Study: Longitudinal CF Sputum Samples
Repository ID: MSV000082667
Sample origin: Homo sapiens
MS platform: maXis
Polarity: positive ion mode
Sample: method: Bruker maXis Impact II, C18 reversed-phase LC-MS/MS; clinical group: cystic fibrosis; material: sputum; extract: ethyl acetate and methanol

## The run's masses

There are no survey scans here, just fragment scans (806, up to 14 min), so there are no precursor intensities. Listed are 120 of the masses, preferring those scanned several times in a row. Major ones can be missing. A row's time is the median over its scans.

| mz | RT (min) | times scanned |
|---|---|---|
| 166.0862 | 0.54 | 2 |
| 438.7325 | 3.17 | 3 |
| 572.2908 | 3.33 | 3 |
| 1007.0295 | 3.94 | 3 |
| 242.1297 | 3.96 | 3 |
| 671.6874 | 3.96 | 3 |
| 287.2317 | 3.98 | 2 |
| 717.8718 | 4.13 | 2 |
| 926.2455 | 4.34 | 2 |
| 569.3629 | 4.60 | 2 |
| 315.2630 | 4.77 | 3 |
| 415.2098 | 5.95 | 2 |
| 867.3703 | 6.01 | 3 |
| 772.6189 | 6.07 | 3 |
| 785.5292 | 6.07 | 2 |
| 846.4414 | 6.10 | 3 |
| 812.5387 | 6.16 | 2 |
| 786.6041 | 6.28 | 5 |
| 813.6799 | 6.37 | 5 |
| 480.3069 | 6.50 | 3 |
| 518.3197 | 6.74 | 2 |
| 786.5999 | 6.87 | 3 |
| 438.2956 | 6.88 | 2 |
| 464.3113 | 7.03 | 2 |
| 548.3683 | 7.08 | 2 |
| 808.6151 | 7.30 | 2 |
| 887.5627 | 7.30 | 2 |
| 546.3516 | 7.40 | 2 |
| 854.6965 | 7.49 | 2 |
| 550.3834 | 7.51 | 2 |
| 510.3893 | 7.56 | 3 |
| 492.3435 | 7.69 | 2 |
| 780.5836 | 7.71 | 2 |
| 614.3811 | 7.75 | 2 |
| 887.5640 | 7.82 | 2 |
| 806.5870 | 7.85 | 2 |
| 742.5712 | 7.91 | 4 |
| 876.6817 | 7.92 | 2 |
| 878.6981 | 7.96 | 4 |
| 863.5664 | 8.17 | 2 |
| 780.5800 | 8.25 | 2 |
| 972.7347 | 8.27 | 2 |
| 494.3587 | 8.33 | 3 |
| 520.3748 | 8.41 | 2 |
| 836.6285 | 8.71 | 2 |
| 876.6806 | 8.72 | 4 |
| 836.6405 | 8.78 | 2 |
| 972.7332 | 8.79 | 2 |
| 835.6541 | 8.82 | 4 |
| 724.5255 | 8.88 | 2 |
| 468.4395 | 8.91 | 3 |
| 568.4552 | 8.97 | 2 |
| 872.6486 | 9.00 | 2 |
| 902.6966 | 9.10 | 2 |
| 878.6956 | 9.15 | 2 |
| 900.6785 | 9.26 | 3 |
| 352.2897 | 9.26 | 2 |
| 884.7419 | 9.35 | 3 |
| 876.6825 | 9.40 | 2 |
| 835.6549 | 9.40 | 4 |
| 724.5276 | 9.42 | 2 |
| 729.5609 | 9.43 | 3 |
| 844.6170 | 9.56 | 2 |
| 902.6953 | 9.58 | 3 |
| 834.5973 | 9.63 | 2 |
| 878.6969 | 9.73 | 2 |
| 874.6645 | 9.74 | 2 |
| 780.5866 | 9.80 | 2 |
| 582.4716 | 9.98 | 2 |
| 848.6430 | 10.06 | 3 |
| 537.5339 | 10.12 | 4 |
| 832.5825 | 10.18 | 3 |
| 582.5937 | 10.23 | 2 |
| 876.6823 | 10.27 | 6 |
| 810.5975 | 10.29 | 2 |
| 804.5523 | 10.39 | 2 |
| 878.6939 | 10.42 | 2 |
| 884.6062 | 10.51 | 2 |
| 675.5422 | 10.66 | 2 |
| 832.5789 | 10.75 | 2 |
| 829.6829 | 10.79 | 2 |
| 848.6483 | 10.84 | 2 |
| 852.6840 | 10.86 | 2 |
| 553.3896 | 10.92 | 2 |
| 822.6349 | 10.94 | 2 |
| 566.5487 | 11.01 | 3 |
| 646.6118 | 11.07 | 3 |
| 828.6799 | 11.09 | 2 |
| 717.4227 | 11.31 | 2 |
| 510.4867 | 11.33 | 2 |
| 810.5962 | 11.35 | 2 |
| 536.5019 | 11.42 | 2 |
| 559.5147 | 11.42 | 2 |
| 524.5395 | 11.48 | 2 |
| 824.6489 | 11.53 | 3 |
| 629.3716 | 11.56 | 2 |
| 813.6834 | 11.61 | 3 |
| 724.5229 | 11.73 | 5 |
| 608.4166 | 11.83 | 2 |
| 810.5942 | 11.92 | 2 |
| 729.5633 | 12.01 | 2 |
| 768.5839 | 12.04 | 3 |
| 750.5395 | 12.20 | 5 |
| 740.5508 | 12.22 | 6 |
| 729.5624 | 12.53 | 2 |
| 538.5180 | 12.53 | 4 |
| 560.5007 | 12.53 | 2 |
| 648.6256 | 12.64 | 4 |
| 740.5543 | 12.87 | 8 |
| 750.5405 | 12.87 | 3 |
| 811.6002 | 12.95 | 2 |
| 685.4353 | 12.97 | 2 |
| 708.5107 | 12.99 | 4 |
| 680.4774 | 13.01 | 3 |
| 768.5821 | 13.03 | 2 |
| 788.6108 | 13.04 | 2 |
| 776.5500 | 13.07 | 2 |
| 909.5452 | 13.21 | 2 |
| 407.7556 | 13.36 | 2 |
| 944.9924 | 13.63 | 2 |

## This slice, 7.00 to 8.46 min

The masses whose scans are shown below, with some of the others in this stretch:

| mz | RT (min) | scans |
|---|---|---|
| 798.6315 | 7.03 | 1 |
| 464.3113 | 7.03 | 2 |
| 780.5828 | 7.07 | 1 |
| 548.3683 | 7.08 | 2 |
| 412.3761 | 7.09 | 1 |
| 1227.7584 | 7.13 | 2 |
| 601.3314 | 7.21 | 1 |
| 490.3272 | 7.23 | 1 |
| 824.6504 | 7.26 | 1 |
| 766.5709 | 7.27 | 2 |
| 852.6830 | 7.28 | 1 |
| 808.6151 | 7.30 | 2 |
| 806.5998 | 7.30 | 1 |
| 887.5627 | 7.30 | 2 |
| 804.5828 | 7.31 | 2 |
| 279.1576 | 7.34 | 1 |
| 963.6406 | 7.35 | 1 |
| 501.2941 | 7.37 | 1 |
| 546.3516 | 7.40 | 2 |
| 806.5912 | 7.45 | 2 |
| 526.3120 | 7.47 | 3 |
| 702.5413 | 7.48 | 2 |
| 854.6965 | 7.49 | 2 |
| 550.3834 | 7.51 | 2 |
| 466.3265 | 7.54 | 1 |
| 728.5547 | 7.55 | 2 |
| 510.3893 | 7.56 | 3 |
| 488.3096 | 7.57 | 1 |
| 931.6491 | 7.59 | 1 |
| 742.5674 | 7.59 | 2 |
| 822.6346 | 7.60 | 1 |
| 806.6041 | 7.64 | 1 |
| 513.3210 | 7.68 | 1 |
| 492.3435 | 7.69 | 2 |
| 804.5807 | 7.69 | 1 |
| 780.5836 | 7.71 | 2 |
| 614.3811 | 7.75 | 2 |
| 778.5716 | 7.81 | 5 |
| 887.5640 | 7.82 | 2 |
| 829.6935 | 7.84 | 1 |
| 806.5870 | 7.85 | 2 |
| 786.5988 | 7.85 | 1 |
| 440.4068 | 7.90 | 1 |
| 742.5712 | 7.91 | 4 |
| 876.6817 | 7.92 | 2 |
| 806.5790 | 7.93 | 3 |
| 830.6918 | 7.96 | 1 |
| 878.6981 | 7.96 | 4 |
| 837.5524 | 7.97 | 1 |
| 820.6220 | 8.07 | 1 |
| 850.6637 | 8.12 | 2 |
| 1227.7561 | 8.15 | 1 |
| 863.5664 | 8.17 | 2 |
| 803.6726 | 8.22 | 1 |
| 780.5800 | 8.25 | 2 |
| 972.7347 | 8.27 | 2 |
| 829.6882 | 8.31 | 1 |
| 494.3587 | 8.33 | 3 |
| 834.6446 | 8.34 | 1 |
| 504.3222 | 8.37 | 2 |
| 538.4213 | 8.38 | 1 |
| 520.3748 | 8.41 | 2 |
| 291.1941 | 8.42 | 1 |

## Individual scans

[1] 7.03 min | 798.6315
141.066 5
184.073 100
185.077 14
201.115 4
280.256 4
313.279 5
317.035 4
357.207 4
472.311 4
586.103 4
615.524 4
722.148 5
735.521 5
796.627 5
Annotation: [M+H]+ of PC O-38:3, C46H88NO7P (rule-based lipid annotation).
Annotated peaks: 141.066 = C4H14O3P+; 357.207 = C22H29O4+

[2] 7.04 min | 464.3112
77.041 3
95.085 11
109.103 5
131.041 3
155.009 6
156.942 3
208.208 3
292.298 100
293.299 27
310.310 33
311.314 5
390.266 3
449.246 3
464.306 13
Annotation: C23H47NO6P+; most likely C23H46NO6P as [M+H]+. No structure assigned.
Annotated peaks: 95.085 = C7H11+; 155.009 = C3H8O5P+; 292.298 = C20H38N+; 310.310 = C20H40NO+
Structure candidates for C23H46NO6P [M+H]+, most likely first: 0.14 CCCCCC=CCC=CCCCCCCCCNCCOP(=O)(O)OCC(O)CO (in silico); 0.86 other

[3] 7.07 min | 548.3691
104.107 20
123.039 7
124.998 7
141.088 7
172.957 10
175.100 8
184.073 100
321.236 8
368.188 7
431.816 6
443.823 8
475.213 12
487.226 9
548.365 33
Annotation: lysophosphatidylcholine; LPC 20:2; C28H54NO7P; [M+H]+.
Annotated peaks: 104.107 = C5H14NO+; 124.998 = C2H6O4P+; 548.365 = precursor

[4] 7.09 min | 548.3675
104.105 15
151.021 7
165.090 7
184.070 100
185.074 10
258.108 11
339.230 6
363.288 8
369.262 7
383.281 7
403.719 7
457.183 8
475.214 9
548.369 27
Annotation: Ion formula C28H55NO7P+; adduct and structure open.

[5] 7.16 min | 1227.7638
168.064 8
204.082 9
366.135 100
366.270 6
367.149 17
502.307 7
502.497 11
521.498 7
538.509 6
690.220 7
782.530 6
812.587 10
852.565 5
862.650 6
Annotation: C60H111N2O23+; most likely C60H110N2O23 as [M+H]+. No structure assigned. A better scan would help confirm this.
Annotated peaks: 168.064 = C8H10NO3+; 204.082 = C15H10N+; 502.307 = C36H40NO+; 502.497 = C34H64NO+; 782.530 = C39H76NO14+; 812.587 = C45H82NO11+; 852.565 = C43H82NO15+
Structure candidates for C60H110N2O23 [M+H]+, most likely first: 0.10 Gb4Cer d18:1/16:0, CCCCCCCCCCCCCC=CC(O)C(COC1OC(CO)C(OC2OC(CO)C(OC3OC(CO)C(O)C(OC4OC(CO)C(O)C(O)C4NC(C)=O)C3O)C(O)C2O)C(O)C1O)NC(=O)CCCCCCCCCCCCCCC; 0.08 GA1 d18:1/16:0, CCCCCCCCCCCCCC=CC(O)C(COC1OC(CO)C(OC2OC(CO)C(OC3OC(CO)C(O)C(OC4OC(CO)C(O)C(O)C4O)C3NC(C)=O)C(O)C2O)C(O)C1O)NC(=O)CCCCCCCCCCCCCCC; 0.04 GA1 d20:1/14:0, CCCCCCCCCCCCCCCC=CC(O)C(COC1OC(CO)C(OC2OC(CO)C(OC3OC(CO)C(O)C(OC4OC(CO)C(O)C(O)C4O)C3NC(C)=O)C(O)C2O)C(O)C1O)NC(=O)CCCCCCCCCCCCC; 0.03 Gb4Cer d18:0/16:1, CCCCCCC=CCCCCCCCC(=O)NC(COC1OC(CO)C(OC2OC(CO)C(OC3OC(CO)C(O)C(OC4OC(CO)C(O)C(O)C4NC(C)=O)C3O)C(O)C2O)C(O)C1O)C(O)CCCCCCCCCCCCCCC; 0.03 GA1 d20:0/14:1, CCCCC=CCCCCCCCC(=O)NC(COC1OC(CO)C(OC2OC(CO)C(OC3OC(CO)C(O)C(OC4OC(CO)C(O)C(O)C4O)C3NC(C)=O)C(O)C2O)C(O)C1O)C(O)CCCCCCCCCCCCCCCCC; 0.72 other

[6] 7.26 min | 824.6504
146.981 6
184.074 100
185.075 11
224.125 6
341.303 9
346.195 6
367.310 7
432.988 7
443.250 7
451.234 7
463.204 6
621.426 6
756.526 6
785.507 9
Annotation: C48H91NO7P+; most likely C48H90NO7P as [M+H]+. No structure assigned.
Annotated peaks: 341.303 = C21H41O3+

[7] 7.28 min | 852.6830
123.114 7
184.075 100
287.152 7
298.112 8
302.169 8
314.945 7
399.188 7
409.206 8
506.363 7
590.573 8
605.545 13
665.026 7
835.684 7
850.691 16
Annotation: ether phosphatidylcholine; PC O-42:4; C50H94NO7P; [M+H]+. Sum composition; the individual chains are not resolved.
Annotated peaks: 506.363 = C26H53NO6P+

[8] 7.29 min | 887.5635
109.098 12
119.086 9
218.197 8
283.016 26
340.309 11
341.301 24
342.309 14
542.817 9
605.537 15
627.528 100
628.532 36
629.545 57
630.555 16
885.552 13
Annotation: Likely the lipid PI 38:4 (C47H83O13P, [M+H]+).
Annotated peaks: 119.086 = C9H11+; 283.016 = C15H8O4P+; 341.301 = C21H41O3+

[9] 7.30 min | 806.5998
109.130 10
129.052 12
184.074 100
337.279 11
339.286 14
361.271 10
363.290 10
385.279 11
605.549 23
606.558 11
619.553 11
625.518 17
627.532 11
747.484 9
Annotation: Tentative composition C47H85NO7P+. A better scan would help confirm this.
Annotated peaks: 339.286 = C21H39O3+; 361.271 = C23H37O3+; 363.290 = C23H39O3+; 605.549 = C39H73O4+; 627.532 = C41H71O4+

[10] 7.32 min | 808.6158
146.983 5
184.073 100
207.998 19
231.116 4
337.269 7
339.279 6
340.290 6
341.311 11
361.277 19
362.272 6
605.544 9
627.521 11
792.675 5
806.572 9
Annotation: Tentative composition C47H87NO7P+.
Annotated peaks: 146.983 = C4H4O4P+; 207.998 = C5H7NO6P+; 231.116 = C18H15+

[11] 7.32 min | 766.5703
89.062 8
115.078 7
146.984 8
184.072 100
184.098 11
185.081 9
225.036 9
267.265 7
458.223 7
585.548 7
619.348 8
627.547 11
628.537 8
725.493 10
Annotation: Ion formula C44H81NO7P+; adduct and structure open.
Annotated peaks: 146.984 = C4H4O4P+; 184.098 = C9H14NO3+; 185.081 = C9H13O4+; 267.265 = C18H35O+; 627.547 = C38H76O4P+; 628.537 = C37H75NO4P+

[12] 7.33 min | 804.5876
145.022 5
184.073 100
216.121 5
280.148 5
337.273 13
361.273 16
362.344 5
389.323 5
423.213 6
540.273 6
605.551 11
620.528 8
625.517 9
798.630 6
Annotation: Precursor ion composition C47H83NO7P+; no structure assigned.
Annotated peaks: 216.121 = C10H18NO4+; 337.273 = C21H37O3+; 361.273 = C23H37O3+; 605.551 = C39H73O4+

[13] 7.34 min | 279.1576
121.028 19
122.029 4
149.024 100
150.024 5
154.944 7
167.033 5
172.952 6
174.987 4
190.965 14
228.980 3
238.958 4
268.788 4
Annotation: C16H23O4+; most likely C16H22O4 as [M+H]+. No structure assigned. Likely class: Benzene and substituted derivatives.
Annotated peaks: 121.028 = C7H5O2+; 149.024 = C8H5O3+; 167.033 = C8H7O4+
Structure candidates for C16H22O4 [M+H]+, most likely first: 0.28 Octyl hydrogen phthalate, CCCCCCCCOC(=O)c1ccccc1C(=O)O; 0.11 Diisobutyl phthalate, CC(C)COC(=O)c1ccccc1C(=O)OCC(C)C; 0.07 Dibutyl phthalate, CCCCOC(=O)c1ccccc1C(=O)OCCCC; 0.04 Butyl isobutyl phthalate, CCCCOC(=O)c1ccccc1C(=O)OCC(C)C; 0.50 other

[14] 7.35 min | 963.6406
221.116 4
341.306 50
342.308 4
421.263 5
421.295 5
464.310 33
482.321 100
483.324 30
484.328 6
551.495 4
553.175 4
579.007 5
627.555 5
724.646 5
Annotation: Ion formula C46H97N2O14P2+; adduct and structure open. Likely class: Glycerophospholipids.

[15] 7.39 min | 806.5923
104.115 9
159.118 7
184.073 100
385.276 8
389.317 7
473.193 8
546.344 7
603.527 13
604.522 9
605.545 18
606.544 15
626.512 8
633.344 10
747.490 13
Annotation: Tentative composition C43H85NO10P+. A better scan would help confirm this.
Annotated peaks: 159.118 = C12H15+; 606.544 = C38H72NO4+

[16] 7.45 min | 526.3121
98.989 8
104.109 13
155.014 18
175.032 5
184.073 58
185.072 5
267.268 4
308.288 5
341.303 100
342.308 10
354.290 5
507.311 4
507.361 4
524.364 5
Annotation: A weak lead: LPS 18:0, C24H48NO9P, [M+H]+. A better scan would help confirm this.
Annotated peaks: 341.303 = C21H41O3+

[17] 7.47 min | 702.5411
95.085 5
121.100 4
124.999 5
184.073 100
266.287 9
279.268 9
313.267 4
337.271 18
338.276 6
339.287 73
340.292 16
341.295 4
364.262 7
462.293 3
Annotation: Ion formula C39H77NO7P+; adduct and structure open. Likely class: Glycerophospholipids.
Annotated peaks: 95.085 = C7H11+; 124.999 = C2H6O4P+; 279.268 = C19H35O+; 337.271 = C21H37O3+; 339.287 = C21H39O3+

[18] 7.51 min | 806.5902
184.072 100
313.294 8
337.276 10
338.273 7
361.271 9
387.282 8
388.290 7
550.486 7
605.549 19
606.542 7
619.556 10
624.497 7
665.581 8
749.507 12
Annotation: A weak lead: PS 37:0, C43H84NO10P, [M+H]+.
Annotated peaks: 361.271 = C23H37O3+; 605.549 = C39H73O4+; 606.542 = C38H72NO4+; 665.581 = C38H82O6P+

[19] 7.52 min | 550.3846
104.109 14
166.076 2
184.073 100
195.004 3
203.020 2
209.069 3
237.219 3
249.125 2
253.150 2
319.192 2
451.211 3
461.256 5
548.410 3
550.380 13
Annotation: Likely the lipid LPC 20:1 (C28H56NO7P, [M+H]+).

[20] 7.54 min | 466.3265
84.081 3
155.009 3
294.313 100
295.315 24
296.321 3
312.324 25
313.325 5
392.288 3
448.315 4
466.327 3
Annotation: Ion formula C23H49NO6P+; adduct and structure open.
Annotated peaks: 294.313 = C20H40N+; 312.324 = C20H42NO+; 466.327 = precursor

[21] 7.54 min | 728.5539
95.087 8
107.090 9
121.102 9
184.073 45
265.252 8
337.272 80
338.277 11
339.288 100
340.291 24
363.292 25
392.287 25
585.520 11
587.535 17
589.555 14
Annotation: Ion formula C41H79NO7P+; adduct and structure open.
Annotated peaks: 121.102 = C9H13+; 265.252 = C18H33O+; 337.272 = C21H37O3+; 339.288 = C21H39O3+; 585.520 = C39H69O3+; 587.535 = C39H71O3+; 589.555 = C39H73O3+

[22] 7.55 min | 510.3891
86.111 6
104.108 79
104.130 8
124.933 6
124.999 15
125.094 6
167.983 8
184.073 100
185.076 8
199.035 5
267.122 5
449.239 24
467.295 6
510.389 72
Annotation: Likely the lipid LPC O-18:0 (C26H56NO6P, [M+H]+).
Annotated peaks: 104.108 = C5H14NO+; 124.999 = C2H6O4P+; 125.094 = C8H13O+; 199.035 = C5H12O6P+; 510.389 = precursor

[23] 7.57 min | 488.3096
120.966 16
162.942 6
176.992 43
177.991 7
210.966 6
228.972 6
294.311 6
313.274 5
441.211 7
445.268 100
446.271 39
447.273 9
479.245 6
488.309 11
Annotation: A weak lead: LPE O-18:1, C23H48NO6P, [M+Na]+.
Annotated peaks: 176.992 = C3H7NaO5P+; 313.274 = C19H37O3+; 445.268 = C21H43NaO6P+; 488.309 = precursor

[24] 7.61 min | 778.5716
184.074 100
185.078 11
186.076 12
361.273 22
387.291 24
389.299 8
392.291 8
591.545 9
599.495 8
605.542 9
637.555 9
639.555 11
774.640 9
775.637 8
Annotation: Tentative composition C45H81NO7P+. Likely class: Glycerophospholipids.
Annotated peaks: 361.273 = C23H37O3+; 637.555 = C43H73O3+

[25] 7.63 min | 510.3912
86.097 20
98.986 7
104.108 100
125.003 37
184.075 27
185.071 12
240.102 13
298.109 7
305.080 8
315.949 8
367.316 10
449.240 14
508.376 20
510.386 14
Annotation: A weak lead: LPC O-18:0, C26H56NO6P, [M+H]+.
Annotated peaks: 86.097 = C5H12N+; 104.108 = C5H14NO+; 510.386 = precursor

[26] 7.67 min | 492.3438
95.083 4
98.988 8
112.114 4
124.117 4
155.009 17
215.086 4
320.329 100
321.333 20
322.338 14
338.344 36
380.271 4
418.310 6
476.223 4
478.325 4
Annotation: A weak lead: LPE O-20:2, C25H50NO6P, [M+H]+. A better scan would help confirm this.
Annotated peaks: 155.009 = C3H8O5P+; 320.329 = C22H42N+; 418.310 = C22H45NO4P+; 478.325 = C24H49NO6P+

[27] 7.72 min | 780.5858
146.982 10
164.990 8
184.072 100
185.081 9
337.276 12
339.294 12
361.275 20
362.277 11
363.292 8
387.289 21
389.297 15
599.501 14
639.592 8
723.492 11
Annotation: Tentative composition C45H83NO7P+.
Annotated peaks: 185.081 = C9H13O4+; 361.275 = C23H37O3+; 387.289 = C25H39O3+; 599.501 = C39H67O4+

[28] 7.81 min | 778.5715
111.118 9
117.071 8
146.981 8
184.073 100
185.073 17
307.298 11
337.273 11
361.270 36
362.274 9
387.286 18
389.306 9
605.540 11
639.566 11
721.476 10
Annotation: Tentative composition C45H81NO7P+. Likely class: Glycerophospholipids.
Annotated peaks: 111.118 = C8H15+; 117.071 = C9H9+; 307.298 = C21H39O+; 337.273 = C21H37O3+; 361.270 = C23H37O3+; 387.286 = C25H39O3+; 389.306 = C25H41O3+

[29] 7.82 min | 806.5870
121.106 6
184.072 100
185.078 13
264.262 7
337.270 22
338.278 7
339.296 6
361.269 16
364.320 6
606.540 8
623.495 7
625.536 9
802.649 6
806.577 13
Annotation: A weak lead: PS 37:0, C43H84NO10P, [M+H]+.
Annotated peaks: 337.270 = C21H37O3+; 364.320 = C23H42NO2+

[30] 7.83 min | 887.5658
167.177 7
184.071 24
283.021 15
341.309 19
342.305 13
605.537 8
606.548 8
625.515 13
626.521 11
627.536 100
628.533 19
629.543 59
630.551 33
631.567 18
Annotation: A weak lead: PI 38:4, C47H83O13P, [M+H]+.
Annotated peaks: 627.536 = C41H71O4+; 631.567 = C41H75O4+

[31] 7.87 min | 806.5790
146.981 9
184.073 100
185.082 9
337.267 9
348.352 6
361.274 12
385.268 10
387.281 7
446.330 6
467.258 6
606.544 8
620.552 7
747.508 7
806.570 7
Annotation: Tentative composition C45H86KNO6P+. This ion alone may not settle the call.
Annotated peaks: 361.274 = C23H37O3+; 747.508 = C42H77KO6P+

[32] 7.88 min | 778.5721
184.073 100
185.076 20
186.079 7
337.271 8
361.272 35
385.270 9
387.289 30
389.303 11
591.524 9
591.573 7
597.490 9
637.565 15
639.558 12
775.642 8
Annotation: C45H81NO7P+; most likely C45H80NO7P as [M+H]+. No structure assigned. Likely class: Glycerophospholipids.
Annotated peaks: 337.271 = C21H37O3+; 361.272 = C23H37O3+; 387.289 = C25H39O3+; 389.303 = C25H41O3+; 591.573 = C39H75O3+; 597.490 = C39H65O4+; 637.565 = C40H78O3P+

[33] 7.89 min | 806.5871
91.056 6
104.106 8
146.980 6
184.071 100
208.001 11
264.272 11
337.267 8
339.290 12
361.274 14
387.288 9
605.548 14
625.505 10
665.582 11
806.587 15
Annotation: A weak lead: PC 35:1;O2, C43H84NO10P, [M+H]+.
Annotated peaks: 104.106 = C5H14NO+; 339.290 = C21H39O3+; 361.274 = C23H37O3+; 387.288 = C25H39O3+; 605.548 = C39H73O4+; 665.582 = C38H82O6P+; 806.587 = precursor

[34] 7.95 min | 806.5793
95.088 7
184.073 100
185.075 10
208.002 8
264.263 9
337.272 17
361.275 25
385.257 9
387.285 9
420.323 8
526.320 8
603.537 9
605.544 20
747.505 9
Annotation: Tentative composition C45H86KNO6P+. This ion alone may not settle the call.
Annotated peaks: 337.272 = C21H37O3+; 361.275 = C23H37O3+; 387.285 = C25H39O3+; 747.505 = C42H77KO6P+

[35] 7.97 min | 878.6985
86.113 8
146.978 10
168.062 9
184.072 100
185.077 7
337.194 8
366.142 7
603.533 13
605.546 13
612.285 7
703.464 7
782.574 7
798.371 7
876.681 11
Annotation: C52H97NO7P+; most likely C52H96NO7P as [M+H]+. No structure assigned.
Annotated peaks: 603.533 = C39H71O4+

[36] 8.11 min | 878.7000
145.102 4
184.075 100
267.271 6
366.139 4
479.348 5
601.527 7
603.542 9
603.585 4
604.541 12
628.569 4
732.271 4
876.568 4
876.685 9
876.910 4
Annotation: A weak lead: PC O-44:5, C52H96NO7P, [M+H]+.
Annotated peaks: 601.527 = C36H74O4P+; 604.541 = C35H75NO4P+

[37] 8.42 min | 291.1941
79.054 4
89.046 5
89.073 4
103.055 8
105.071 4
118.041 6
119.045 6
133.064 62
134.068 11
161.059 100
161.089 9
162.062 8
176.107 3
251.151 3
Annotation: Neutral formula C18H26O3 ([M+H]+); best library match Octinoxate, SMILES C(OC(=O)C=Cc1ccc(OC)cc1)C(CC)CCCC. Compound class: Phenylpropanoids and polyketides > Cinnamic acids and derivatives.
Annotated peaks: 133.064 = C9H9O+ (piece *C=Cc1ccc(OC)cc1); 161.059 = C10H9O2+ (piece *C(=O)C=Cc1ccc(OC)cc1)

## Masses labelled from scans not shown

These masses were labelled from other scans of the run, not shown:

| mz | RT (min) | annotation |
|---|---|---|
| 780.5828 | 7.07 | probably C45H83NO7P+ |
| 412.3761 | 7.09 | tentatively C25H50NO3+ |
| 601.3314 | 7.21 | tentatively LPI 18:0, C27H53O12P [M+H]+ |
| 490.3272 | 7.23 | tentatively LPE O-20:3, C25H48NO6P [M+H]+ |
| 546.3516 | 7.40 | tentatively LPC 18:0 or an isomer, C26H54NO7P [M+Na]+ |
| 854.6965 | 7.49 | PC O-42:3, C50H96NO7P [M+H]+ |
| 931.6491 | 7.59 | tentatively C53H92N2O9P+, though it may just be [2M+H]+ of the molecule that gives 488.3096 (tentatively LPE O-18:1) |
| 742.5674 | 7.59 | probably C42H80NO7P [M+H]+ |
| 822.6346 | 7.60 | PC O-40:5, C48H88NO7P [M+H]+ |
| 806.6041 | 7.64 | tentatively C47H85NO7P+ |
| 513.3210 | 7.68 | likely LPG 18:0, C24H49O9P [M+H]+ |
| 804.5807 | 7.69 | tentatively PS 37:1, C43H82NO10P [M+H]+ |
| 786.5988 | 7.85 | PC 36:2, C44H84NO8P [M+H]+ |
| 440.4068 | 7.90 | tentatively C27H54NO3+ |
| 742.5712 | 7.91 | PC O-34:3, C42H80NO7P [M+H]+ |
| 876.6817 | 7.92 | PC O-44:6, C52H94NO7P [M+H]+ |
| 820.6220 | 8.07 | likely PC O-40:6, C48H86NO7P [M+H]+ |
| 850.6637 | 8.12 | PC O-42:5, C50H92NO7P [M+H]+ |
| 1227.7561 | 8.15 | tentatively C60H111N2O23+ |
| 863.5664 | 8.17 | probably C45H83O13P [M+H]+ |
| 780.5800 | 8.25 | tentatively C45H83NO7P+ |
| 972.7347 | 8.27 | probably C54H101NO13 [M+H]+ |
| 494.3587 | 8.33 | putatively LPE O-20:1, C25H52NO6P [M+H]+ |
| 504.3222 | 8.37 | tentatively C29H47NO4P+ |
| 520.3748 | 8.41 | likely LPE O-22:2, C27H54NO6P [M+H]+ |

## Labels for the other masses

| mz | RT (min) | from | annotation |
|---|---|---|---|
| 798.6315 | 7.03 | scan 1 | PC O-38:3, C46H88NO7P [M+H]+ |
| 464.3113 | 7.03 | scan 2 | probably C23H46NO6P [M+H]+ |
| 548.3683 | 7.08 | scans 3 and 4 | LPC 20:2, C28H54NO7P [M+H]+ |
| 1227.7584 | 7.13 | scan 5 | probably C60H110N2O23 [M+H]+ |
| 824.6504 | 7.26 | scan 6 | probably C48H90NO7P [M+H]+ |
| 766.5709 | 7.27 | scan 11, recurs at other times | C44H81NO7P+ (perhaps background, or a peak's tail) |
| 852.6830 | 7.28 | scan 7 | PC O-42:4, C50H94NO7P [M+H]+ |
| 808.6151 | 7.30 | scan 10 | tentatively C47H87NO7P+ |
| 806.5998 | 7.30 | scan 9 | tentatively C47H85NO7P+ |
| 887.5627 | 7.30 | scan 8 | likely PI 38:4, C47H83O13P [M+H]+ |
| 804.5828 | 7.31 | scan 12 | C47H83NO7P+ |
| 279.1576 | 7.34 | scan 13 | probably C16H22O4 [M+H]+ |
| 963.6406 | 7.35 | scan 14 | C46H97N2O14P2+ |
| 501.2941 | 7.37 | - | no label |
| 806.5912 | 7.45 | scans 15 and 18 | tentatively PS 37:0, C43H84NO10P [M+H]+ |
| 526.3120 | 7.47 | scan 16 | tentatively LPS 18:0, C24H48NO9P [M+H]+ |
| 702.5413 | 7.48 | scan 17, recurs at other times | C39H77NO7P+ (perhaps background, or a peak's tail) |
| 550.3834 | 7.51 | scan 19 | likely LPC 20:1, C28H56NO7P [M+H]+ |
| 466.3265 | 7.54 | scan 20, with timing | probably [M+H]+ of the molecule that gives 488.3096 (tentatively LPE O-18:1) |
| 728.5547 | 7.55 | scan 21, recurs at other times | C41H79NO7P+ (perhaps background, or a peak's tail) |
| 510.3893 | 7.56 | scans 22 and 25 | likely LPC O-18:0, C26H56NO6P [M+H]+ |
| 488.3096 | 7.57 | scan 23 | tentatively LPE O-18:1, C23H48NO6P [M+Na]+ |
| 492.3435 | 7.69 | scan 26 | tentatively LPE O-20:2, C25H50NO6P [M+H]+ |
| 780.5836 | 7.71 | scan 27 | tentatively C45H83NO7P+ |
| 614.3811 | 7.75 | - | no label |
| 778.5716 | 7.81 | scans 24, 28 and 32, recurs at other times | probably C45H80NO7P [M+H]+ (perhaps background, or a peak's tail) |
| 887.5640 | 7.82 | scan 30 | tentatively PI 38:4, C47H83O13P [M+H]+ |
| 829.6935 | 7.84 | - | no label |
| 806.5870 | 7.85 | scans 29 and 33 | tentatively PS 37:0, C43H84NO10P [M+H]+ |
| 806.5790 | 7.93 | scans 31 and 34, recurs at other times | tentatively C45H86KNO6P+ (perhaps background, or a peak's tail) |
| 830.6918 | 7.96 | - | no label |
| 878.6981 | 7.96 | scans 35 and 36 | tentatively PC O-44:5, C52H96NO7P [M+H]+ |
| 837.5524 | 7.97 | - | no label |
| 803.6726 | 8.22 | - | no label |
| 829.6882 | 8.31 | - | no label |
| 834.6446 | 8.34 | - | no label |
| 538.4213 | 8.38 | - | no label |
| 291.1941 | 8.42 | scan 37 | putatively Octinoxate, C18H26O3 [M+H]+, usually a lab contaminant |

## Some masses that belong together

- At 7.57 min, 2 masses probably come from one molecule, tentatively LPE O-18:1 (C23H48NO6P): 488.3096 [M+Na]+ and 466.3265 [M+H]+.